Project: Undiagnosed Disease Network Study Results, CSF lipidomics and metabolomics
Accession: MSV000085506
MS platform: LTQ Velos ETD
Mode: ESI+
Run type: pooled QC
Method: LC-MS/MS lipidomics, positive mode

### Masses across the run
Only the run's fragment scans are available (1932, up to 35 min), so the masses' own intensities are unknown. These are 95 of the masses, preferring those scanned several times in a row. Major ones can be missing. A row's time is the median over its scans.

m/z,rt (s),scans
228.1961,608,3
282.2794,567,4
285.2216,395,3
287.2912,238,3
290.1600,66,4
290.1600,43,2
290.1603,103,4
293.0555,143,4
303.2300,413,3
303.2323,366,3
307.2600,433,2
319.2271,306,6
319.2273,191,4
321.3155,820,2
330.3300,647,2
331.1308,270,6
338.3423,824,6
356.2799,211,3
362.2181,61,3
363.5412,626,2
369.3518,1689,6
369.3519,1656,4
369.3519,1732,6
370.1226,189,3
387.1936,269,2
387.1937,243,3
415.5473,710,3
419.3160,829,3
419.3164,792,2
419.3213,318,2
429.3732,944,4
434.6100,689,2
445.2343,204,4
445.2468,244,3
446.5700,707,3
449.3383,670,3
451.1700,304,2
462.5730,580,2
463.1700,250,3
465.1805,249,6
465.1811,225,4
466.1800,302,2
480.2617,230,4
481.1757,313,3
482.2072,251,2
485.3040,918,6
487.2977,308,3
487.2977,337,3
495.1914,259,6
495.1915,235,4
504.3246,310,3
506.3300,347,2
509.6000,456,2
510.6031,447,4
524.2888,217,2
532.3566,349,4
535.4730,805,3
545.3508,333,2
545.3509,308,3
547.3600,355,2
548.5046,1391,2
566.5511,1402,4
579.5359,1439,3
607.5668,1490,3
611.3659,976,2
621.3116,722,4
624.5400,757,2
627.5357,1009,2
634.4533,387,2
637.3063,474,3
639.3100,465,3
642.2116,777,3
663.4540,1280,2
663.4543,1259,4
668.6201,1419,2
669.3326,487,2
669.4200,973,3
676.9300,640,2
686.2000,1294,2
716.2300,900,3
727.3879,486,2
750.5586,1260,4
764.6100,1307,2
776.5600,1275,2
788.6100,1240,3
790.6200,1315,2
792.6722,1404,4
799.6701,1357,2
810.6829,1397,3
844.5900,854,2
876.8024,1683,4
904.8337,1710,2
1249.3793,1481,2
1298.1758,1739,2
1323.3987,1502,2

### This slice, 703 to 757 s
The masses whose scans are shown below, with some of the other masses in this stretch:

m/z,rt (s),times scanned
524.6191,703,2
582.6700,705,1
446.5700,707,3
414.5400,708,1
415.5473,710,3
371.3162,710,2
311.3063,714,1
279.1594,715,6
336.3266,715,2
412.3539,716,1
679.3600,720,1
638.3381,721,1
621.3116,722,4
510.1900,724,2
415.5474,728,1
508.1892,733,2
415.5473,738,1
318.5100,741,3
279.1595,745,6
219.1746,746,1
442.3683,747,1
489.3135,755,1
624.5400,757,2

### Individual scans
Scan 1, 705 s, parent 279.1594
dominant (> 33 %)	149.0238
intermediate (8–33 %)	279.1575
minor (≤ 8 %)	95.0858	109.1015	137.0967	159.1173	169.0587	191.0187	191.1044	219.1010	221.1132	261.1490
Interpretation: [M+H]+ of C16H22O4; a weak lead is Dibutyl phthalate, CCCCOC(=O)c1ccccc1C(=O)OCCCC or something close to it. Class: Benzene and substituted derivatives.
Peaks:
  279.1575 C16H23O4+ (precursor)
  149.0238 C8H5O3+
  109.1015 C8H13+

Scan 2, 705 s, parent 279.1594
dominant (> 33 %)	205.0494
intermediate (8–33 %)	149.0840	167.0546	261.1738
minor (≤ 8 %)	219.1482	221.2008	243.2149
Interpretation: Tentative composition C16H23O4+. A better scan would help confirm this. Some main peaks are unassigned, so the spectrum may be mixed.

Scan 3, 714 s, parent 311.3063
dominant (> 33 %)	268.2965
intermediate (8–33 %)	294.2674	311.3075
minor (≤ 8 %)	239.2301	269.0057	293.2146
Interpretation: Ion formula C19H39N2O+; adduct and structure open. A better scan would help confirm this. Some main peaks are unassigned, so the spectrum may be mixed.

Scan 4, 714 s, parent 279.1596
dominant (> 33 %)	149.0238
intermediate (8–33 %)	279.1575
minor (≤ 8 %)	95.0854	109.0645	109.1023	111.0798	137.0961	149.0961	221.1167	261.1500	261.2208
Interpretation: [M+H]+ of C16H22O4; a weak lead is Dibutyl phthalate, CCCCOC(=O)c1ccccc1C(=O)OCCCC or something close to it. Class: Benzene and substituted derivatives.
Peaks:
  279.1575 C16H23O4+ (precursor)
  149.0238 C8H5O3+

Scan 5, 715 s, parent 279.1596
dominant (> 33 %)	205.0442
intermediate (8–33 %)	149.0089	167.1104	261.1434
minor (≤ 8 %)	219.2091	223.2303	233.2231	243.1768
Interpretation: Ion formula C16H23O4+; adduct and structure open. A better scan would help confirm this. Some main peaks are unassigned, so the spectrum may be mixed.

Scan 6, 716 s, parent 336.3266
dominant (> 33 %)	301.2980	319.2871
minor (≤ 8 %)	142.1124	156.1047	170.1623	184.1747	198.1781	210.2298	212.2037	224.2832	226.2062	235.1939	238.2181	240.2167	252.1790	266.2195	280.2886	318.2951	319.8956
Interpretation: Tentative composition C22H42NO+.

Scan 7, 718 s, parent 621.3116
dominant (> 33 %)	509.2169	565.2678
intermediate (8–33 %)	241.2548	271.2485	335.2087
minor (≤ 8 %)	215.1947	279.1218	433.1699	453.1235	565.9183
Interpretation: Ion formula C33H51O7P2+; adduct and structure open. A better scan would help confirm this.

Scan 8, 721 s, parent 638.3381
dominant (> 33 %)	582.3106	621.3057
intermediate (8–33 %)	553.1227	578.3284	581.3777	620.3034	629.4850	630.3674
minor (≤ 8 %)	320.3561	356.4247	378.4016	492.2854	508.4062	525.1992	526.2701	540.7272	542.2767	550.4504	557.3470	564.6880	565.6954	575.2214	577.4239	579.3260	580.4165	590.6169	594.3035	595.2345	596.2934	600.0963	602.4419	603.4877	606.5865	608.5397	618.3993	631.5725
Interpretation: Tentative composition C33H54NO7P2+. Another ion of the same compound would help confirm this.

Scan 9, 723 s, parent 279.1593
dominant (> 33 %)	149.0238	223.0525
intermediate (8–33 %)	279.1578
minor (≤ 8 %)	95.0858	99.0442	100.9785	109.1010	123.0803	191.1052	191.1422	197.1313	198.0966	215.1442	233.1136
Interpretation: [M+H]+ of C16H22O4; a weak lead is Dibutyl phthalate, CCCCOC(=O)c1ccccc1C(=O)OCCCC or something close to it. Class: Benzene and substituted derivatives.
Peaks:
  279.1578 C16H23O4+ (precursor)
  149.0238 C8H5O3+

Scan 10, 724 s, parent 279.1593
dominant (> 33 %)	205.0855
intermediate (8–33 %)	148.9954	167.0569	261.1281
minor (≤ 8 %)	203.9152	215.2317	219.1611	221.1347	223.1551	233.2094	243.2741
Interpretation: Tentative composition C16H23O4+.
Peaks:
  205.0855 C12H13O3+

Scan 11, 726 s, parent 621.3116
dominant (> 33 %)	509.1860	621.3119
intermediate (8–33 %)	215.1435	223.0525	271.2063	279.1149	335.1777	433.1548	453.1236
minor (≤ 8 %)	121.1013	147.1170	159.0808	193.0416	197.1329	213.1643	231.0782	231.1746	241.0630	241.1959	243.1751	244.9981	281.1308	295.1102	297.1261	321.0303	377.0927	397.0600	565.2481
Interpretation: C33H51O7P2+; most likely C33H50O7P2 as [M+H]+. No structure assigned. Class: Benzene and substituted derivatives.
Peaks:
  621.3119 C33H51O7P2+ (precursor)
  565.2481 C29H43O7P2+
  509.1860 C25H35O7P2+
  453.1236 C21H27O7P2+
  433.1548 C19H31O7P2+
  397.0600 C17H19O7P2+
  377.0927 C15H23O7P2+
  335.1777 C19H28O3P+
  297.1261 C15H22O4P+
  279.1149 C15H20O3P+
  271.2063 C19H27O+
  243.1751 C17H23O+
  241.1959 C18H25+
  223.0525 C11H12O3P+
  215.1435 C15H19O+
  213.1643 C16H21+
  159.0808 C11H11O+
  147.1170 C11H15+

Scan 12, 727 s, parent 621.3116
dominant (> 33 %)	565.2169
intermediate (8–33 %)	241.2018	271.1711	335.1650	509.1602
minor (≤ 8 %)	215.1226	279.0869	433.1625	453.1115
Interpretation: Ion formula C33H51O7P2+; adduct and structure open. A better scan would help confirm this. Some main peaks are unassigned, so the spectrum may be mixed.

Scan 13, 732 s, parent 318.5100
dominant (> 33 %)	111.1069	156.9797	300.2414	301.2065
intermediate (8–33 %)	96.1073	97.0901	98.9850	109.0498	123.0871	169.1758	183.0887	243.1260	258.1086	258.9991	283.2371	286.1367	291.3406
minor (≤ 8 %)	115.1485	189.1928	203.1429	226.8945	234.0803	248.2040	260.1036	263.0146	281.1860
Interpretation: Low-mass fragments fit 115.1485 C8H19+, 109.0498 C3H9O4+. No formula scored well. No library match.

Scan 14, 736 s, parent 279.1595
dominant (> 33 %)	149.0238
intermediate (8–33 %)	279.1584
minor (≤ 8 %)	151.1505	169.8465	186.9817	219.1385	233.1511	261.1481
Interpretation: C16H23O4+; most likely C16H22O4 as [M+H]+. No structure assigned. Class: Benzene and substituted derivatives.
Peaks:
  279.1584 C16H23O4+ (precursor)
  149.0238 C8H5O3+

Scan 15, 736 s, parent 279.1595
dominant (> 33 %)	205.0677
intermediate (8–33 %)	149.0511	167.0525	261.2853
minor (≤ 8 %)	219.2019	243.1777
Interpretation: Ion formula C16H23O4+; adduct and structure open. A better scan would help confirm this. Some main peaks are unassigned, so the spectrum may be mixed.

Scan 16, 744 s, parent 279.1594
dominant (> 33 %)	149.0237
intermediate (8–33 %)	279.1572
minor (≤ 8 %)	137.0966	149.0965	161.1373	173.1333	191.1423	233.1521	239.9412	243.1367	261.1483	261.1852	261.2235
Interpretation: [M+H]+ of C16H22O4; a weak lead is Dibutyl phthalate, CCCCOC(=O)c1ccccc1C(=O)OCCCC or something close to it. Class: Benzene and substituted derivatives.
Peaks:
  279.1572 C16H23O4+ (precursor)
  149.0237 C8H5O3+

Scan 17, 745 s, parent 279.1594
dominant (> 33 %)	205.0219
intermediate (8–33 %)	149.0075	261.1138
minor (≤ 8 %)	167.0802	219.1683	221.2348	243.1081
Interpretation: Tentative composition C16H23O4+. Some main peaks are unassigned, so the spectrum may be mixed.

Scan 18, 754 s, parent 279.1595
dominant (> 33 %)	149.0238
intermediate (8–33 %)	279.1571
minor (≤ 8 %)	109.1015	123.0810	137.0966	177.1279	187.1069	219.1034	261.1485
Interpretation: [M+H]+ of C16H22O4; a weak lead is Dibutyl phthalate, CCCCOC(=O)c1ccccc1C(=O)OCCCC or something close to it. Class: Benzene and substituted derivatives.
Peaks:
  279.1571 C16H23O4+ (precursor)
  149.0238 C8H5O3+

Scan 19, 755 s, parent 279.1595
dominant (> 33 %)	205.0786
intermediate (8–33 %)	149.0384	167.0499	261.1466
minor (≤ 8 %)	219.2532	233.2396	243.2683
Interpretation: Ion formula C16H23O4+; adduct and structure open. A better scan would help confirm this. Some main peaks are unassigned, so the spectrum may be mixed.

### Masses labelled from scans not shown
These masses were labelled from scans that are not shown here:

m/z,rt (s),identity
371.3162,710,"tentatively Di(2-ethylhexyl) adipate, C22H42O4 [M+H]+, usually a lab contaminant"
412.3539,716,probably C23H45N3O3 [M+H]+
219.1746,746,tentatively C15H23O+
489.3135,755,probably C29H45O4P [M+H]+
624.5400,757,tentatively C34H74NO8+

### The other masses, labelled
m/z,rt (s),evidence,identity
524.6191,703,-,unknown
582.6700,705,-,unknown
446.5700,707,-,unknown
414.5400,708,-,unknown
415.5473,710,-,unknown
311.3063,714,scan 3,probably C19H39N2O+ (the spectrum may be mixed)
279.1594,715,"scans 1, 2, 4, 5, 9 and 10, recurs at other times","tentatively Dibutyl phthalate or an isomer, C16H22O4 [M+H]+, usually a lab contaminant (perhaps background, or a peak's tail)"
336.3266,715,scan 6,tentatively C22H42NO+
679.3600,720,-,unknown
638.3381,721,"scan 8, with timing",probably [M+NH4]+ of the molecule that gives 621.3116 (C33H50O7P2)
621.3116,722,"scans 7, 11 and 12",probably C33H50O7P2 [M+H]+
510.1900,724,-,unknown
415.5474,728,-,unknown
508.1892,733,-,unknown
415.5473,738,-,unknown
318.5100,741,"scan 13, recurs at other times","unknown (perhaps background, or a peak's tail)"
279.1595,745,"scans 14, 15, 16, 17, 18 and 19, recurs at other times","tentatively Dibutyl phthalate or an isomer, C16H22O4 [M+H]+, usually a lab contaminant (perhaps background, or a peak's tail)"
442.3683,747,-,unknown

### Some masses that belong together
- At 722 s, 2 masses probably come from one molecule, C33H50O7P2: 621.3116 [M+H]+ and 638.3381 [M+NH4]+.